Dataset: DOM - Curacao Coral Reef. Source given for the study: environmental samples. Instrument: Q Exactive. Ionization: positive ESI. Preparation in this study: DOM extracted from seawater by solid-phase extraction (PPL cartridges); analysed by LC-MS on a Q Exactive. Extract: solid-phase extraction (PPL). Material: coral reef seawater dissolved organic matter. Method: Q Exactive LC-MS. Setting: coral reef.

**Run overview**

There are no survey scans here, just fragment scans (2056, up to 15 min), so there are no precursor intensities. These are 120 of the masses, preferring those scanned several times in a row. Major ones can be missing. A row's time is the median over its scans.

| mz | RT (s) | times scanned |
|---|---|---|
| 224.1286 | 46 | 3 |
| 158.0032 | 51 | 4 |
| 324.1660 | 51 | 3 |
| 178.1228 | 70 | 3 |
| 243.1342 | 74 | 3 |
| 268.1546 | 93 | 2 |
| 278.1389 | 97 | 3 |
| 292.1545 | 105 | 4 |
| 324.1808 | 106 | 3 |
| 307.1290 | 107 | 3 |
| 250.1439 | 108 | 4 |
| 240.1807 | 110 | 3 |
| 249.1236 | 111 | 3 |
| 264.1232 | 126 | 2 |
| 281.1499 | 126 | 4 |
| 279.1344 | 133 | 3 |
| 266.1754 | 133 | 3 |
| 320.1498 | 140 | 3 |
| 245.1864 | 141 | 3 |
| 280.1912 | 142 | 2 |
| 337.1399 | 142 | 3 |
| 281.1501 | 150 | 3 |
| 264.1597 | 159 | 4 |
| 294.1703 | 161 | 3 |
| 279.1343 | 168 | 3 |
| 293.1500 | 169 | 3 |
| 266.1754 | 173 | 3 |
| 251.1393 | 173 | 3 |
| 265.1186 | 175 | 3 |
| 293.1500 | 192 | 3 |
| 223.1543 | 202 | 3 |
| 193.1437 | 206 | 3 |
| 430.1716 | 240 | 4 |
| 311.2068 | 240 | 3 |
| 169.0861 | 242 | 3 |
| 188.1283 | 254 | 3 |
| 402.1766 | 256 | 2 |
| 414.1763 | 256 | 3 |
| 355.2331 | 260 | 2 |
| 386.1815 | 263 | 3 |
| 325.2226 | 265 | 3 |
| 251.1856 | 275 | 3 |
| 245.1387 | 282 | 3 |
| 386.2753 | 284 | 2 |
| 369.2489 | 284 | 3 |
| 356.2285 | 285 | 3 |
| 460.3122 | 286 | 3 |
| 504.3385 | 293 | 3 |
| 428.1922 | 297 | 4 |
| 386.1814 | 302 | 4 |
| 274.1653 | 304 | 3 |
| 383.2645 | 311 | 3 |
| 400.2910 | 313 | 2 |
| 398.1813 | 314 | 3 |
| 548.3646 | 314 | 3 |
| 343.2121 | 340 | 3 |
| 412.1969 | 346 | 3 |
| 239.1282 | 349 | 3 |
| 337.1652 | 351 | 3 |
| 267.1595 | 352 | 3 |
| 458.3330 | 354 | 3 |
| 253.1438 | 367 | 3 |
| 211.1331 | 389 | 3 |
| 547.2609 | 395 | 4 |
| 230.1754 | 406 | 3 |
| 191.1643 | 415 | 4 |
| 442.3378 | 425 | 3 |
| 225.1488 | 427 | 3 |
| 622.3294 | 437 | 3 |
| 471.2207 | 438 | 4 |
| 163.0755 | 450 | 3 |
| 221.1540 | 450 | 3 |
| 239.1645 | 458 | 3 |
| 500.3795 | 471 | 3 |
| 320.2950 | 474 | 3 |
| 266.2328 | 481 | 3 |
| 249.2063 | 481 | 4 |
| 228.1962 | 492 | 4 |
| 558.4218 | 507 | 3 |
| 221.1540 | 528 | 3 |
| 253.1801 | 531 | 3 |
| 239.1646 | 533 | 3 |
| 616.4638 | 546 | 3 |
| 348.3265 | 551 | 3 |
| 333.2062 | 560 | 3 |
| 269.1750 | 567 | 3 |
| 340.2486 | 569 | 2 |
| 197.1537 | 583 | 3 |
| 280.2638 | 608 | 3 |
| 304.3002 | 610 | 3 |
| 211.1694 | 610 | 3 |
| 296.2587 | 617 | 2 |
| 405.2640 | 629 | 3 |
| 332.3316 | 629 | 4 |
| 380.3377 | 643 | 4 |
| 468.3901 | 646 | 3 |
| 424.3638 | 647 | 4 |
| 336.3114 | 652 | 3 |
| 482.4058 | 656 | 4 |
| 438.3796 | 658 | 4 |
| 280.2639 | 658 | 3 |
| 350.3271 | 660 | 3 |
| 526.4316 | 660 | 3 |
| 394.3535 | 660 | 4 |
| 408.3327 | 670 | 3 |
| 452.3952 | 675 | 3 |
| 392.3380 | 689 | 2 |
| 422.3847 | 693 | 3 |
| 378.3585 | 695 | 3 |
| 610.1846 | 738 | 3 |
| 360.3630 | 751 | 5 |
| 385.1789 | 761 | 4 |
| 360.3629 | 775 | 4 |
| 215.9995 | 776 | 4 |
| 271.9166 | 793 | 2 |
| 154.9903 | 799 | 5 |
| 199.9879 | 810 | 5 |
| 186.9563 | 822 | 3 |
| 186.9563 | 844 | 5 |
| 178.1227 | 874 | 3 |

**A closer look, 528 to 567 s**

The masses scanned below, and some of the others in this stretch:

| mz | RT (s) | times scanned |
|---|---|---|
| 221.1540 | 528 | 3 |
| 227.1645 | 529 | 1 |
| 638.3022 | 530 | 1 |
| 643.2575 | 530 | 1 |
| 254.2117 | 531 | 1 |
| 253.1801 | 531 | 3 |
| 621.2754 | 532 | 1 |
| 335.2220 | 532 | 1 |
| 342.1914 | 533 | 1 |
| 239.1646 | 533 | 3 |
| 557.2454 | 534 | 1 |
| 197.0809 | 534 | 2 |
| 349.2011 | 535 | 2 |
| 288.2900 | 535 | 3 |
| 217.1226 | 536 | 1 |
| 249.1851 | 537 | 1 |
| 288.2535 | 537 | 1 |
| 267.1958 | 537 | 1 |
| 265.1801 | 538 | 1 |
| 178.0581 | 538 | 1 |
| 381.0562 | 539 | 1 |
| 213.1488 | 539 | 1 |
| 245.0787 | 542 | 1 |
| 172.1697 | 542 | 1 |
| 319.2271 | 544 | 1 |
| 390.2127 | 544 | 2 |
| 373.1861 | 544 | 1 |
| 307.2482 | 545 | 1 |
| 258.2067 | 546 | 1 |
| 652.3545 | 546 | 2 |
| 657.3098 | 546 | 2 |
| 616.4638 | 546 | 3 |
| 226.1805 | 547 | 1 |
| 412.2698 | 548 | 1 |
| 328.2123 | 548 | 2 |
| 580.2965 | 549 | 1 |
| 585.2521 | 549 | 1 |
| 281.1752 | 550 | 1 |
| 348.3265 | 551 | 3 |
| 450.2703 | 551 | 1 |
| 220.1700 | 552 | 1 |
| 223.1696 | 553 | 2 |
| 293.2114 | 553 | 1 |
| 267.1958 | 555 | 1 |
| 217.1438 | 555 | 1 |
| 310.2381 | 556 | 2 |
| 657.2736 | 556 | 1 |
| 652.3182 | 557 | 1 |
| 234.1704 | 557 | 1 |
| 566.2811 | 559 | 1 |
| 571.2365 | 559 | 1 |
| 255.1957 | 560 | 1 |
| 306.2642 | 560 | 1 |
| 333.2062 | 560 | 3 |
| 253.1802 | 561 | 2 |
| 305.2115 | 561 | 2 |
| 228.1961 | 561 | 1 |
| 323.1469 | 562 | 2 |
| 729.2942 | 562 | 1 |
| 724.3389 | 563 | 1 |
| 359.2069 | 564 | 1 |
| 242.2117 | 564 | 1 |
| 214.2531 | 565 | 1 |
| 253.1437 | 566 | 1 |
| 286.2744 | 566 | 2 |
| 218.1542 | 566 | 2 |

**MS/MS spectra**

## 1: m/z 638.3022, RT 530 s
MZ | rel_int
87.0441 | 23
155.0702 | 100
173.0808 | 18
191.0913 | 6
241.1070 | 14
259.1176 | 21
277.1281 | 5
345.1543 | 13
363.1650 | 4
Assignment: Likely CC(O)CC(=O)OC(C)CC(=O)OC(C)CC(=O)OC(C)CC(=O)OC(C)CC(=O)OC(C)CC(=O)OC(C)CC(=O)O (C28H44O15, [M+NH4]+). Likely class: Carboxylic acids and derivatives.
Possible structures for C28H44O15 [M+NH4]+ (probability):
- CC(O)CC(=O)OC(C)CC(=O)OC(C)CC(=O)OC(C)CC(=O)OC(C)CC(=O)OC(C)CC(=O)OC(C)CC(=O)O (0.75)
- not listed (0.25)
Peaks:
- 363.1650 = C16H27O9+
- 345.1543 = C16H25O8+
- 277.1281 = C12H21O7+
- 259.1176 = C12H19O6+
- 241.1070 = C12H17O5+
- 191.0913 = C8H15O5+
- 173.0808 = C8H13O4+
- 155.0702 = C8H11O3+
- 87.0441 = C4H7O2+

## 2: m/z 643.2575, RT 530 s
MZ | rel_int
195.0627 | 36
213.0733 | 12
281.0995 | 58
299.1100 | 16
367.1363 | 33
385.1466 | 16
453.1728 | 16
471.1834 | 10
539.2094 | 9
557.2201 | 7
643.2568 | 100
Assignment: Appears at about the same time as scan 1, and together they fit one molecule, C28H44O15, as [M+NH4]+ there and [M+Na]+ here. Likely CC(O)CC(=O)OC(C)CC(=O)OC(C)CC(=O)OC(C)CC(=O)OC(C)CC(=O)OC(C)CC(=O)OC(C)CC(=O)O (C28H44O15, [M+Na]+). Likely class: Carboxylic acids and derivatives.
Possible structures for C28H44O15 [M+Na]+ (probability):
- CC(O)CC(=O)OC(C)CC(=O)OC(C)CC(=O)OC(C)CC(=O)OC(C)CC(=O)OC(C)CC(=O)OC(C)CC(=O)O (0.80)
- not listed (0.20)
Peaks:
- 643.2568 = C28H44NaO15+ (precursor)
- 557.2201 = C24H38NaO13+
- 539.2094 = C24H36NaO12+
- 471.1834 = C20H32NaO11+
- 453.1728 = C20H30NaO10+
- 385.1466 = C16H26NaO9+
- 367.1363 = C16H24NaO8+
- 299.1100 = C12H20NaO7+
- 281.0995 = C12H18NaO6+
- 213.0733 = C8H14NaO5+
- 195.0627 = C8H12NaO4+

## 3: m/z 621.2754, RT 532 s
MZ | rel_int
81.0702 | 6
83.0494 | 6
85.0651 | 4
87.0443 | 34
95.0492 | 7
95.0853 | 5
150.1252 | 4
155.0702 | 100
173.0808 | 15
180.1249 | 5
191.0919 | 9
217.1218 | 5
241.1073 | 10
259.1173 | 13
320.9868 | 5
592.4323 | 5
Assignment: Elutes with scan 1, and together they fit one molecule, C28H44O15, as [M+NH4]+ there and [M+H]+ here. Tentatively CC(O)CC(=O)OC(C)CC(=O)OC(C)CC(=O)OC(C)CC(=O)OC(C)CC(=O)OC(C)CC(=O)OC(C)CC(=O)O (C28H44O15, [M+H]+). Likely class: Carboxylic acids and derivatives.
Possible structures for C28H44O15 [M+H]+ (probability):
- CC(O)CC(=O)OC(C)CC(=O)OC(C)CC(=O)OC(C)CC(=O)OC(C)CC(=O)OC(C)CC(=O)OC(C)CC(=O)O (0.62)
- not listed (0.38)
Peaks:
- 259.1173 = C12H19O6+
- 241.1073 = C12H17O5+
- 217.1218 = C14H17O2+
- 191.0919 = C8H15O5+
- 173.0808 = C8H13O4+
- 155.0702 = C8H11O3+
- 95.0853 = C7H11+
- 95.0492 = C6H7O+
- 87.0443 = C4H7O2+
- 85.0651 = C5H9O+
- 83.0494 = C5H7O+
- 81.0702 = C6H9+

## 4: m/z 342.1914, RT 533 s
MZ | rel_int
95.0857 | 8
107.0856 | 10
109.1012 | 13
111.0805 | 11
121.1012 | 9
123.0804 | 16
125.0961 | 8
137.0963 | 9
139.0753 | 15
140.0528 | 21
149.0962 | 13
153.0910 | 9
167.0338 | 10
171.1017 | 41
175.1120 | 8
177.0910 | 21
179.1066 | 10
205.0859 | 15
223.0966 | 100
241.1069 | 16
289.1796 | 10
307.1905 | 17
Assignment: Ion C17H28NO6+, likely [M+NH4]+ of C17H24O6; structure open.
Peaks:
- 241.1069 = C12H17O5+
- 223.0966 = C12H15O4+
- 179.1066 = C11H15O2+
- 177.0910 = C11H13O2+
- 175.1120 = C12H15O+
- 171.1017 = C9H15O3+
- 167.0338 = C8H7O4+
- 153.0910 = C9H13O2+
- 149.0962 = C10H13O+
- 139.0753 = C8H11O2+
- 137.0963 = C9H13O+
- 125.0961 = C8H13O+
- 123.0804 = C8H11O+
- 121.1012 = C9H13+
- 111.0805 = C7H11O+
- 109.1012 = C8H13+
- 107.0856 = C8H11+
- 95.0857 = C7H11+

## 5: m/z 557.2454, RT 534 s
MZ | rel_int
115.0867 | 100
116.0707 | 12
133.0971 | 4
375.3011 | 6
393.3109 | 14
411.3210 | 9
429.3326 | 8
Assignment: Low-mass fragments fit 116.0707 C5H10NO2+, 115.0867 C5H11N2O+. No confident formula. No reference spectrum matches.

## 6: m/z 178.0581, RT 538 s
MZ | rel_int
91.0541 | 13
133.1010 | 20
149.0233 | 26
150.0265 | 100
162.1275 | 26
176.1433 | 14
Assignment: Neutral losses: C2H4 to 150.0265. No confident formula. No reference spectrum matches.

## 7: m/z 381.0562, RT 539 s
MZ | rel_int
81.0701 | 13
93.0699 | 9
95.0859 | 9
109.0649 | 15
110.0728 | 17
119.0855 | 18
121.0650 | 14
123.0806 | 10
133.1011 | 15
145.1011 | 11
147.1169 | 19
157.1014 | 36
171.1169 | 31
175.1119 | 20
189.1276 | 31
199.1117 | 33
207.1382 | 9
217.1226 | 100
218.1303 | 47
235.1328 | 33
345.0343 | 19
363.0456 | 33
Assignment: Neutral losses: H2O to 363.0456, 2 H2O to 345.0343. Ranked ion formulas (unconfirmed): C15H18BrN4O3+ 0.53; C18H18ClO5S+ 0.19. Top candidate: [M+H]+ of C15H17BrN4O3. Under C15H18BrN4O3+: assigned product ions: 363.0456 C15H16BrN4O2+, 345.0343 C15H14BrN4O+, 189.1276 C13H17O+, 175.1119 C12H15O+, 171.1169 C13H15+, 157.1014 C12H13+, 147.1169 C11H15+, 145.1011 C11H13+, 133.1011 C10H13+, 123.0806 C8H11O+, 121.0650 C8H9O+, 119.0855 C9H11+, 109.0649 C7H9O+, 95.0859 C7H11+, 93.0699 C7H9+, 81.0701 C6H9+. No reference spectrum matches.

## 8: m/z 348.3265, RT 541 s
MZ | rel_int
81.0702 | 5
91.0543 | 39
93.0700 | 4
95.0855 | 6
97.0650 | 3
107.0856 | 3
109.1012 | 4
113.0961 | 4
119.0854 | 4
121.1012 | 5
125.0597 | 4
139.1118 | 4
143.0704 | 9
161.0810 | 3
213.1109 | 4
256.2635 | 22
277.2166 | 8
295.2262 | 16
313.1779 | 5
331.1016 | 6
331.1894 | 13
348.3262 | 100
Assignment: Ion C23H42NO+, likely [M]+ of C23H42NO; structure open. Likely class: Benzene and substituted derivatives. This scan alone may not settle the call.
Peaks:
- 348.3262 = C23H42NO+ (precursor)
- 256.2635 = C16H34NO+
- 139.1118 = C9H15O+
- 121.1012 = C9H13+
- 119.0854 = C9H11+
- 113.0961 = C7H13O+
- 109.1012 = C8H13+
- 107.0856 = C8H11+
- 97.0650 = C6H9O+
- 95.0855 = C7H11+
- 93.0700 = C7H9+
- 91.0543 = C7H7+
- 81.0702 = C6H9+

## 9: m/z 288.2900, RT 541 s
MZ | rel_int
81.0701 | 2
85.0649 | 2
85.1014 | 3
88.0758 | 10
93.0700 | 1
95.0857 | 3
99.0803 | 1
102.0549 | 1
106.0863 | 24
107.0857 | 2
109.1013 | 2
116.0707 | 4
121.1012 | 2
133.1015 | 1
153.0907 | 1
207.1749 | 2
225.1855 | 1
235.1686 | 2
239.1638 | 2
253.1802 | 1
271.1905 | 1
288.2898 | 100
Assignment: Best ion formula, uncertain: C17H38NO2+.
Peaks:
- 288.2898 = C17H38NO2+ (precursor)
- 121.1012 = C9H13+
- 109.1013 = C8H13+
- 107.0857 = C8H11+
- 106.0863 = C4H12NO2+
- 99.0803 = C6H11O+
- 95.0857 = C7H11+
- 93.0700 = C7H9+
- 88.0758 = C4H10NO+
- 85.1014 = C6H13+
- 85.0649 = C5H9O+
- 81.0701 = C6H9+

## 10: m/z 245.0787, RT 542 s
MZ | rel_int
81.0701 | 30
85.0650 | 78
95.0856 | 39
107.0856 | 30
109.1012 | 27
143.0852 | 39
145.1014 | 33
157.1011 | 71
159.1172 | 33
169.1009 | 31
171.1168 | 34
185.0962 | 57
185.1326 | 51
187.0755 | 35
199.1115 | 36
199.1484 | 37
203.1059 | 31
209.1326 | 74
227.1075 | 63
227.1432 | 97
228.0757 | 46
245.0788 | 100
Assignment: Best ion formula, uncertain: C12H14NaO4+. This scan alone may not settle the call.
Peaks:
- 245.0788 = C12H14NaO4+ (precursor)
- 228.0757 = C12H13NaO3+•
- 187.0755 = C12H11O2+
- 143.0852 = C11H11+
- 109.1012 = C8H13+
- 107.0856 = C8H11+
- 95.0856 = C7H11+
- 85.0650 = C5H9O+
- 81.0701 = C6H9+

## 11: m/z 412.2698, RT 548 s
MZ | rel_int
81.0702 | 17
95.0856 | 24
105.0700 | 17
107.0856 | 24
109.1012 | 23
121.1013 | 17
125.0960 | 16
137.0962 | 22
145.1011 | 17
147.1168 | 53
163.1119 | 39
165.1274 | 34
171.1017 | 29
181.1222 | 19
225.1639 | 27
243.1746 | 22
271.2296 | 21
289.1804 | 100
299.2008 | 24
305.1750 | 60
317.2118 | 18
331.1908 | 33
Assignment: Ion formula C22H38NO6+; adduct and structure open.
Peaks:
- 331.1908 = C20H27O4+
- 317.2118 = C20H29O3+
- 299.2008 = C20H27O2+
- 271.2296 = C19H29N+•
- 225.1639 = C17H21+
- 181.1222 = C11H17O2+
- 171.1017 = C9H15O3+
- 165.1274 = C11H17O+
- 163.1119 = C11H15O+
- 147.1168 = C11H15+
- 145.1011 = C11H13+
- 137.0962 = C9H13O+
- 125.0960 = C8H13O+
- 121.1013 = C9H13+
- 109.1012 = C8H13+
- 107.0856 = C8H11+
- 105.0700 = C8H9+
- 95.0856 = C7H11+
- 81.0702 = C6H9+

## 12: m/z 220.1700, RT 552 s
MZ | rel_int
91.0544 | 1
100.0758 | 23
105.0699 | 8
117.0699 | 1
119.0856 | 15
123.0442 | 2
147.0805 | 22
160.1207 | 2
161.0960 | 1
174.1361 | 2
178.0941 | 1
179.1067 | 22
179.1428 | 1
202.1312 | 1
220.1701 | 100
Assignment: Ion C14H22NO+, likely [M+H]+ of C14H21NO; structure open. This scan alone may not settle the call.
Peaks:
- 220.1701 = C14H22NO+ (precursor)
- 179.1428 = C12H19O+
- 161.0960 = C11H13O+
- 147.0805 = C10H11O+
- 119.0856 = C9H11+
- 117.0699 = C9H9+
- 105.0699 = C8H9+
- 100.0758 = C5H10NO+
- 91.0544 = C7H7+

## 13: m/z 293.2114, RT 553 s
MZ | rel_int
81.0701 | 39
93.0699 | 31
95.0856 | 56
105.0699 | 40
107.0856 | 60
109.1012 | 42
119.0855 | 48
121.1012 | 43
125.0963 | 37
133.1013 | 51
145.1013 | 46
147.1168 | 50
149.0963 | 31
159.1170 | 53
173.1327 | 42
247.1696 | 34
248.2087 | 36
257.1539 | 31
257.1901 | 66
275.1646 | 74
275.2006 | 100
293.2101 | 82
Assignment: Ion formula C18H29O3+; adduct and structure open.
Peaks:
- 293.2101 = C18H29O3+ (precursor)
- 275.2006 = C18H27O2+
- 257.1901 = C18H25O+
- 247.1696 = C16H23O2+
- 173.1327 = C13H17+
- 159.1170 = C12H15+
- 149.0963 = C10H13O+
- 147.1168 = C11H15+
- 145.1013 = C11H13+
- 133.1013 = C10H13+
- 125.0963 = C8H13O+
- 121.1012 = C9H13+
- 119.0855 = C9H11+
- 109.1012 = C8H13+
- 107.0856 = C8H11+
- 105.0699 = C8H9+
- 95.0856 = C7H11+
- 93.0699 = C7H9+
- 81.0701 = C6H9+

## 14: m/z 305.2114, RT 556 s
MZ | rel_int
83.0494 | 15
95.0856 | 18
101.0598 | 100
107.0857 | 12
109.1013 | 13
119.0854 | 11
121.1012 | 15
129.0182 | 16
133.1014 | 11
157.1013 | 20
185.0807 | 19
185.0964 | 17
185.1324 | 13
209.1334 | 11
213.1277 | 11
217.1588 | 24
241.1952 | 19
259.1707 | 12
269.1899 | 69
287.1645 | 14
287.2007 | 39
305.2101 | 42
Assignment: Ion formula C19H29O3+; adduct and structure open.
Peaks:
- 305.2101 = C19H29O3+ (precursor)
- 287.2007 = C19H27O2+
- 269.1899 = C19H25O+
- 241.1952 = C18H25+
- 217.1588 = C15H21O+
- 209.1334 = C16H17+
- 185.1324 = C14H17+
- 157.1013 = C12H13+
- 133.1014 = C10H13+
- 121.1012 = C9H13+
- 119.0854 = C9H11+
- 109.1013 = C8H13+
- 107.0857 = C8H11+
- 101.0598 = C5H9O2+
- 95.0856 = C7H11+
- 83.0494 = C5H7O+

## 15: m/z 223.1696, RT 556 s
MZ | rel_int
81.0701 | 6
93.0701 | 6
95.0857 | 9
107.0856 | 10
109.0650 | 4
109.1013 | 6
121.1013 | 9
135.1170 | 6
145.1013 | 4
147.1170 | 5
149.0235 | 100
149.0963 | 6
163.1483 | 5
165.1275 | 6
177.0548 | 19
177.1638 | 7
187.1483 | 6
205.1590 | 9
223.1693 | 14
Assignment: Ion formula C14H23O2+; adduct and structure open. Much of the strong signal is not assigned to this ion.

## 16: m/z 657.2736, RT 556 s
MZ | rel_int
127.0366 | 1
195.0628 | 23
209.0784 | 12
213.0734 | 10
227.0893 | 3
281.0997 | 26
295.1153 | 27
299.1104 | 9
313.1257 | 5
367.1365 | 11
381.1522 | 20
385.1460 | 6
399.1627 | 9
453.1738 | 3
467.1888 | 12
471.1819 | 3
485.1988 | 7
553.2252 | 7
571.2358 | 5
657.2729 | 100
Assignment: Ion C29H46NaO15+, likely [M+Na]+ of C29H46O15; structure open. Likely class: Carboxylic acids and derivatives.
Possible structures for C29H46O15 [M+Na]+ (probability):
- COC(=O)CC(C)OC(=O)CC(C)OC(=O)CC(C)OC(=O)CC(C)OC(=O)CC(C)OC(=O)CC(C)OC(=O)CC(C)O (in silico) (0.18)
- not listed (0.82)
Peaks:
- 657.2729 = C29H46NaO15+ (precursor)
- 571.2358 = C25H40NaO13+
- 553.2252 = C25H38NaO12+
- 485.1988 = C21H34NaO11+
- 467.1888 = C21H32NaO10+
- 453.1738 = C20H30NaO10+
- 399.1627 = C17H28NaO9+
- 385.1460 = C16H26NaO9+
- 381.1522 = C17H26NaO8+
- 367.1365 = C16H24NaO8+
- 313.1257 = C13H22NaO7+
- 299.1104 = C12H20NaO7+
- 295.1153 = C13H20NaO6+
- 281.0997 = C12H18NaO6+
- 227.0893 = C9H16NaO5+
- 213.0734 = C8H14NaO5+
- 209.0784 = C9H14NaO4+
- 195.0628 = C8H12NaO4+
- 127.0366 = C4H8NaO3+

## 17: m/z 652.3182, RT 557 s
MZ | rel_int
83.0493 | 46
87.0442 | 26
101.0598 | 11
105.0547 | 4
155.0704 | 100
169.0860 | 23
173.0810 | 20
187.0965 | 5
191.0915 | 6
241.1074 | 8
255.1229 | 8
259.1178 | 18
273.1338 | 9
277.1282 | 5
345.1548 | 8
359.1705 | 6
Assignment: Elutes with scan 16, and together they fit one molecule, C29H46O15, as [M+Na]+ there and [M+NH4]+ here. The ion is then C29H50NO15+.
Peaks:
- 359.1705 = C17H27O8+
- 345.1548 = C16H25O8+
- 277.1282 = C12H21O7+
- 273.1338 = C13H21O6+
- 259.1178 = C12H19O6+
- 255.1229 = C13H19O5+
- 241.1074 = C12H17O5+
- 191.0915 = C8H15O5+
- 187.0965 = C9H15O4+
- 173.0810 = C8H13O4+
- 169.0860 = C9H13O3+
- 155.0704 = C8H11O3+
- 105.0547 = C4H9O3+
- 101.0598 = C5H9O2+
- 87.0442 = C4H7O2+
- 83.0493 = C5H7O+

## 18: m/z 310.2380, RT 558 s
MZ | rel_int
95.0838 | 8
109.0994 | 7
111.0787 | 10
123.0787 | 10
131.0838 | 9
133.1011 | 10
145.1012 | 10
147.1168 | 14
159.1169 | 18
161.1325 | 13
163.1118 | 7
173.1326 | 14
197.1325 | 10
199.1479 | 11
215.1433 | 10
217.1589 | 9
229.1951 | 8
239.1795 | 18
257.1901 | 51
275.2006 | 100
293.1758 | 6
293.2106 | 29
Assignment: Ion C18H32NO3+, likely [M+NH4]+ of C18H28O3; structure open.
Possible structures for C18H28O3 [M+NH4]+ (probability):
- FA 18:4+1O, CCC=CCC1C(=O)C=CC1CCCCCCCC(=O)O (0.11)
- not listed (0.89)
Peaks:
- 293.2106 = C18H29O3+
- 275.2006 = C18H27O2+
- 257.1901 = C18H25O+
- 239.1795 = C18H23+
- 229.1951 = C17H25+
- 217.1589 = C15H21O+
- 215.1433 = C15H19O+
- 199.1479 = C15H19+
- 197.1325 = C15H17+
- 163.1118 = C11H15O+
- 161.1325 = C12H17+
- 159.1169 = C12H15+
- 147.1168 = C11H15+
- 145.1012 = C11H13+
- 133.1011 = C10H13+

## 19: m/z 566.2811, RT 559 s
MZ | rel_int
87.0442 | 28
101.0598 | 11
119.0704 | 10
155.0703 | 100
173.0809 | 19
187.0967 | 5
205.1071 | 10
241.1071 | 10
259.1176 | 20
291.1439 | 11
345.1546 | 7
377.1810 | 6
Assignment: Ion C25H44NO13+, likely [M+NH4]+ of C25H40O13; structure open. Likely class: Carboxylic acids and derivatives.
Possible structures for C25H40O13 [M+NH4]+ (probability):
- COC(=O)CC(C)OC(=O)CC(C)OC(=O)CC(C)OC(=O)CC(C)OC(=O)CC(C)OC(=O)CC(C)O (in silico) (0.16)
- not listed (0.84)
Peaks:
- 377.1810 = C17H29O9+
- 345.1546 = C16H25O8+
- 291.1439 = C13H23O7+
- 259.1176 = C12H19O6+
- 241.1071 = C12H17O5+
- 205.1071 = C9H17O5+
- 187.0967 = C9H15O4+
- 173.0809 = C8H13O4+
- 155.0703 = C8H11O3+
- 119.0704 = C5H11O3+
- 101.0598 = C5H9O2+
- 87.0442 = C4H7O2+

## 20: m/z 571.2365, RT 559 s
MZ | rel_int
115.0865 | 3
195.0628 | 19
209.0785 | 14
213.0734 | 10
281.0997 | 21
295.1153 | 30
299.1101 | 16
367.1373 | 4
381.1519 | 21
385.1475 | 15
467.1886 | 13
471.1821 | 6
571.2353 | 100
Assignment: Elutes with scan 19, and together they fit one molecule, C25H40O13, as [M+NH4]+ there and [M+Na]+ here. That would make the ion C25H40NaO13+.
Possible structures for C25H40O13 [M+Na]+ (probability):
- COC(=O)CC(C)OC(=O)CC(C)OC(=O)CC(C)OC(=O)CC(C)OC(=O)CC(C)OC(=O)CC(C)O (in silico) (0.18)
- CCC(O)C(=O)OC(CC)C(=O)OC(CC)C(=O)OC(CC)C(=O)OC(CC)C(=O)OC(CC)C(=O)OC (0.04)
- not listed (0.78)
Peaks:
- 571.2353 = C25H40NaO13+ (precursor)
- 467.1886 = C21H32NaO10+
- 385.1475 = C16H26NaO9+
- 381.1519 = C17H26NaO8+
- 367.1373 = C16H24NaO8+
- 299.1101 = C12H20NaO7+
- 295.1153 = C13H20NaO6+
- 281.0997 = C12H18NaO6+
- 213.0734 = C8H14NaO5+
- 209.0785 = C9H14NaO4+
- 195.0628 = C8H12NaO4+

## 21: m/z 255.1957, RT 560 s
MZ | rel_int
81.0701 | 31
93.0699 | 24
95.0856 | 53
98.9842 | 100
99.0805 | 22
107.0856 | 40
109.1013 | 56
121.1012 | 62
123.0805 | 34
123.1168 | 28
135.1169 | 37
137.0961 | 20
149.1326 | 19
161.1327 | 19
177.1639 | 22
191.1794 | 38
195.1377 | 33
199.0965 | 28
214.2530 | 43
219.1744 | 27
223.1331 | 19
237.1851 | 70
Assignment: Ion C15H27O3+, likely [M+H]+ of C15H26O3; structure open.
Peaks:
- 237.1851 = C15H25O2+
- 219.1744 = C15H23O+
- 195.1377 = C12H19O2+
- 191.1794 = C14H23+
- 177.1639 = C13H21+
- 161.1327 = C12H17+
- 149.1326 = C11H17+
- 137.0961 = C9H13O+
- 135.1169 = C10H15+
- 123.1168 = C9H15+
- 123.0805 = C8H11O+
- 121.1012 = C9H13+
- 109.1013 = C8H13+
- 107.0856 = C8H11+
- 99.0805 = C6H11O+
- 95.0856 = C7H11+
- 93.0699 = C7H9+
- 81.0701 = C6H9+

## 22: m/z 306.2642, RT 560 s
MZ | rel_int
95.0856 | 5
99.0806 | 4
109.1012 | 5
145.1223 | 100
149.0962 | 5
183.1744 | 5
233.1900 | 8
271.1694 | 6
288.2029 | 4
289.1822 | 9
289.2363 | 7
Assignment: Best ion formula, uncertain: C16H36NO4+.
Peaks:
- 149.0962 = C10H13O+
- 145.1223 = C8H17O2+
- 109.1012 = C8H13+
- 99.0806 = C6H11O+
- 95.0856 = C7H11+

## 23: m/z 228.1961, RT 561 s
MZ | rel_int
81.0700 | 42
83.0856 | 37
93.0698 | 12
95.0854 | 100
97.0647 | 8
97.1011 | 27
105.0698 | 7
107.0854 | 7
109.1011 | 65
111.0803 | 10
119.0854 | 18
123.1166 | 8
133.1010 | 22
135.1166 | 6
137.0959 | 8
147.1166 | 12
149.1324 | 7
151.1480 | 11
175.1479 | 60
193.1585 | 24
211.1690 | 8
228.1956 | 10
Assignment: Ion formula C13H26NO2+; adduct and structure open. Likely class: Fatty Acyls.
Peaks:
- 228.1956 = C13H26NO2+ (precursor)
- 211.1690 = C13H23O2+
- 193.1585 = C13H21O+
- 175.1479 = C13H19+
- 151.1480 = C11H19+
- 149.1324 = C11H17+
- 147.1166 = C11H15+
- 135.1166 = C10H15+
- 133.1010 = C10H13+
- 123.1166 = C9H15+
- 119.0854 = C9H11+
- 111.0803 = C7H11O+
- 109.1011 = C8H13+
- 107.0854 = C8H11+
- 105.0698 = C8H9+
- 97.1011 = C7H13+
- 97.0647 = C6H9O+
- 95.0854 = C7H11+
- 93.0698 = C7H9+
- 83.0856 = C6H11+
- 81.0700 = C6H9+

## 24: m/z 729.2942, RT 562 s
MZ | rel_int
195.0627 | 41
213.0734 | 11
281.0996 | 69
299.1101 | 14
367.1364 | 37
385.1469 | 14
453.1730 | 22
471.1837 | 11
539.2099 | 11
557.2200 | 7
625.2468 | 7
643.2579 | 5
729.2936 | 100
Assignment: Ion C32H50NaO17+, likely [M+Na]+ of C32H50O17; structure open. Likely class: Carboxylic acids and derivatives.
Possible structures for C32H50O17 [M+Na]+ (probability):
- CC(O)CC(=O)OC(C)CC(=O)OC(C)CC(=O)OC(C)CC(=O)OC(C)CC(=O)OC(C)CC(=O)OC(C)CC(=O)OC(C)CC(=O)O (in silico) (0.23)
- not listed (0.77)
Peaks:
- 729.2936 = C32H50NaO17+ (precursor)
- 625.2468 = C28H42NaO14+
- 557.2200 = C24H38NaO13+
- 539.2099 = C24H36NaO12+
- 471.1837 = C20H32NaO11+
- 453.1730 = C20H30NaO10+
- 385.1469 = C16H26NaO9+
- 367.1364 = C16H24NaO8+
- 299.1101 = C12H20NaO7+
- 281.0996 = C12H18NaO6+
- 213.0734 = C8H14NaO5+
- 195.0627 = C8H12NaO4+

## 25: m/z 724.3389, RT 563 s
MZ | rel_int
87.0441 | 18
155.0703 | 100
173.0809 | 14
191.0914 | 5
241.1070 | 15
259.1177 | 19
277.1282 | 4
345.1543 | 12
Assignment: Elutes with scan 24, and together they fit one molecule, C32H50O17, as [M+Na]+ there and [M+NH4]+ here. The ion is then C32H54NO17+.
Possible structures for C32H50O17 [M+NH4]+ (probability):
- CC(O)CC(=O)OC(C)CC(=O)OC(C)CC(=O)OC(C)CC(=O)OC(C)CC(=O)OC(C)CC(=O)OC(C)CC(=O)OC(C)CC(=O)O (in silico) (0.24)
- not listed (0.76)
Peaks:
- 345.1543 = C16H25O8+
- 277.1282 = C12H21O7+
- 259.1177 = C12H19O6+
- 241.1070 = C12H17O5+
- 191.0914 = C8H15O5+
- 173.0809 = C8H13O4+
- 155.0703 = C8H11O3+
- 87.0441 = C4H7O2+

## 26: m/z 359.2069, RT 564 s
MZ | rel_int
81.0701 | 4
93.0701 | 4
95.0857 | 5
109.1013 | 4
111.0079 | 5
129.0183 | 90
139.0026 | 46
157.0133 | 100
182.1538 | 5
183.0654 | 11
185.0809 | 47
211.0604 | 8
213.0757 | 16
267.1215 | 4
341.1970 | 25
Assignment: Ion formula C18H31O7+; adduct and structure open. Likely class: Carboxylic acids and derivatives.
Peaks:
- 213.0757 = C10H13O5+
- 185.0809 = C9H13O4+
- 183.0654 = C9H11O4+
- 157.0133 = C6H5O5+
- 129.0183 = C5H5O4+
- 111.0079 = C5H3O3+
- 109.1013 = C8H13+
- 95.0857 = C7H11+
- 93.0701 = C7H9+
- 81.0701 = C6H9+

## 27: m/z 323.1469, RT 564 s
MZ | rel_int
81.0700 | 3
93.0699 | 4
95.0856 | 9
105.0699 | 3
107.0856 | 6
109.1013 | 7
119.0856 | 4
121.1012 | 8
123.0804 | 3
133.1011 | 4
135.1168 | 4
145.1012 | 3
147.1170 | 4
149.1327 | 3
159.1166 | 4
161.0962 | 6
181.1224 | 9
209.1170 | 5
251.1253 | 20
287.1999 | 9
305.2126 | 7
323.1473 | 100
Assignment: Best ion formula, uncertain: C15H24NaO6+.
Peaks:
- 323.1473 = C15H24NaO6+ (precursor)
- 251.1253 = C12H20NaO4+
- 209.1170 = C12H17O3+
- 181.1224 = C11H17O2+
- 161.0962 = C11H13O+
- 159.1166 = C12H15+
- 149.1327 = C11H17+
- 147.1170 = C11H15+
- 145.1012 = C11H13+
- 135.1168 = C10H15+
- 133.1011 = C10H13+
- 123.0804 = C8H11O+
- 121.1012 = C9H13+
- 119.0856 = C9H11+
- 109.1013 = C8H13+
- 107.0856 = C8H11+
- 105.0699 = C8H9+
- 95.0856 = C7H11+
- 93.0699 = C7H9+
- 81.0700 = C6H9+

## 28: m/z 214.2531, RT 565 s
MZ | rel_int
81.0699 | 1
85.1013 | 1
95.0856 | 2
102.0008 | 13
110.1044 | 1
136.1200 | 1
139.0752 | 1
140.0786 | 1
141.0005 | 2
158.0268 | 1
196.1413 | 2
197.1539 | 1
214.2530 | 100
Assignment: Best ion formula, uncertain: C14H32N+.

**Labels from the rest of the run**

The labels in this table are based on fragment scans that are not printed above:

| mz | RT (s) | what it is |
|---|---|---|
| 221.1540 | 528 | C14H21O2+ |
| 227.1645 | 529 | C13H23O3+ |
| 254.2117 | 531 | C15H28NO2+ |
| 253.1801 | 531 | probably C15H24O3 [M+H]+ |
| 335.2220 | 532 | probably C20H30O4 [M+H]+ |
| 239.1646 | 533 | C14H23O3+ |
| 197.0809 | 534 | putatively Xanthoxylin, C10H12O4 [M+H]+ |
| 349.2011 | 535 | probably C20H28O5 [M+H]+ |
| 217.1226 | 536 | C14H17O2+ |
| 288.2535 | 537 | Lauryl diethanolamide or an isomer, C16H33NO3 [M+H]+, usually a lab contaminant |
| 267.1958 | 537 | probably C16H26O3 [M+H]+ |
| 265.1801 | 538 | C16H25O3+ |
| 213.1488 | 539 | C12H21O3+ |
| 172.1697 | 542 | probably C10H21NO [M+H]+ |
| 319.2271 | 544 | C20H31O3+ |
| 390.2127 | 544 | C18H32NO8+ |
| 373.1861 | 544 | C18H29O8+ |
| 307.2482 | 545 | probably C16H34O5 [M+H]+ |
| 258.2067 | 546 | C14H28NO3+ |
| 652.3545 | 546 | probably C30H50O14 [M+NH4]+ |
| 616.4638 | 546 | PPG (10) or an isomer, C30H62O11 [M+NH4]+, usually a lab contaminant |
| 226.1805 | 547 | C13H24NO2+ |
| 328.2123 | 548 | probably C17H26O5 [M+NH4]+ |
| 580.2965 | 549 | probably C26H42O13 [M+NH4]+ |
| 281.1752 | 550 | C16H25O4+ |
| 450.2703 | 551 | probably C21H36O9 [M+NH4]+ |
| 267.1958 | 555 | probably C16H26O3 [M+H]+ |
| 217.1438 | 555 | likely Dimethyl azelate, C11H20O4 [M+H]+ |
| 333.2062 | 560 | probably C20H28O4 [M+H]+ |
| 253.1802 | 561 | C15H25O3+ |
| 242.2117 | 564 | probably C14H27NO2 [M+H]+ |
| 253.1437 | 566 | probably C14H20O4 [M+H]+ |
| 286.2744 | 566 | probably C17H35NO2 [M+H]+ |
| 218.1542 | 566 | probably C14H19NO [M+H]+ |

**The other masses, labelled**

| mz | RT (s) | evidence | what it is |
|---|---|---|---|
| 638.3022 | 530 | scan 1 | likely CC(O)CC(=O)OC(C)CC(=O)OC(C)CC(=O)OC(C)CC(=O)OC(C)CC(=O)OC(C)CC(=O)OC(C)CC(=O)O, C28H44O15 [M+NH4]+, usually a lab contaminant |
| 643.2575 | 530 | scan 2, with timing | probably [M+Na]+ of the molecule that gives 638.3022 (C28H44O15), usually a lab contaminant |
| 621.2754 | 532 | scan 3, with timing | probably [M+H]+ of the molecule that gives 638.3022 (C28H44O15), usually a lab contaminant |
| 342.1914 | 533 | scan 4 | probably C17H24O6 [M+NH4]+ |
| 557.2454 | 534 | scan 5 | unlabelled |
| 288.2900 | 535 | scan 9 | tentatively C17H38NO2+ |
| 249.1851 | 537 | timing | probably [M+H-H2O]+ of the molecule that gives 267.1958 (C16H26O3) |
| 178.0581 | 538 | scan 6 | unlabelled |
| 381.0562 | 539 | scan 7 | unlabelled |
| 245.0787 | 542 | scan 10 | tentatively C12H14NaO4+ |
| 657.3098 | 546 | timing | probably [M+Na]+ of the molecule that gives 652.3545 (C30H50O14) |
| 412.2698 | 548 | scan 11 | C22H38NO6+ |
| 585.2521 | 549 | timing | probably [M+Na]+ of the molecule that gives 580.2965 (C26H42O13) |
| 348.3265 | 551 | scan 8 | probably C23H42NO [M]+ |
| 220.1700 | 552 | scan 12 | probably C14H21NO [M+H]+ |
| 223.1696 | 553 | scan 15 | probably C14H23O2+ (the spectrum may be mixed) |
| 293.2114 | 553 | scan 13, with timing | probably [M+H]+ of the molecule that gives 310.2381 (C18H28O3) |
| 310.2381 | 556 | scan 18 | probably C18H28O3 [M+NH4]+ |
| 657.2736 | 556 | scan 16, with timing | probably [M+Na]+ of the molecule that gives 652.3182 (C29H46O15) |
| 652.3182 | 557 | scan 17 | probably C29H46O15 [M+NH4]+ |
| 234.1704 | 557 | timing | probably [M+NH4]+ of the molecule that gives 217.1438 (likely Dimethyl azelate) |
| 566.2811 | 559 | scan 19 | probably C25H40O13 [M+NH4]+ |
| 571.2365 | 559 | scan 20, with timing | probably [M+Na]+ of the molecule that gives 566.2811 (C25H40O13) |
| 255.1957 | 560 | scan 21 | probably C15H26O3 [M+H]+ |
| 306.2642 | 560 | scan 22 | tentatively C16H36NO4+ |
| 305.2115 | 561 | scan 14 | C19H29O3+ |
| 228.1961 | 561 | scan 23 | C13H26NO2+ |
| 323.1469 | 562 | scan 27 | tentatively C15H24NaO6+ |
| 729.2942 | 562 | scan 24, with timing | probably [M+Na]+ of the molecule that gives 724.3389 (C32H50O17) |
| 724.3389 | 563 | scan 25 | probably C32H50O17 [M+NH4]+ |
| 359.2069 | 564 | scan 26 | C18H31O7+ |
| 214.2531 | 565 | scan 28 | tentatively C14H32N+ |

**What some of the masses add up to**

- At 530 s, 3 masses probably come from one molecule, likely CC(O)CC(=O)OC(C)CC(=O)OC(C)CC(=O)OC(C)CC(=O)OC(C)CC(=O)OC(C)CC(=O)OC(C)CC(=O)O (C28H44O15), usually a lab contaminant: 638.3022 [M+NH4]+, 621.2754 [M+H]+ and 643.2575 [M+Na]+.
- At 537 s, 2 masses probably come from one molecule, C16H26O3: 267.1958 [M+H]+ and 249.1851 [M+H-H2O]+.
- At 546 s, 2 masses probably come from one molecule, C30H50O14: 652.3545 [M+NH4]+ and 657.3098 [M+Na]+.
- At 549 s, 2 masses probably come from one molecule, C26H42O13: 580.2965 [M+NH4]+ and 585.2521 [M+Na]+.
- At 555 s, 2 masses probably come from one molecule, likely Dimethyl azelate (C11H20O4): 217.1438 [M+H]+ and 234.1704 [M+NH4]+.
- At 556 s, 2 masses probably come from one molecule, C18H28O3: 310.2381 [M+NH4]+ and 293.2114 [M+H]+.
- At 557 s, 2 masses probably come from one molecule, C29H46O15: 652.3182 [M+NH4]+ and 657.2736 [M+Na]+.
- At 559 s, 2 masses probably come from one molecule, C25H40O13: 566.2811 [M+NH4]+ and 571.2365 [M+Na]+.
- At 563 s, 2 masses probably come from one molecule, C32H50O17: 724.3389 [M+NH4]+ and 729.2942 [M+Na]+.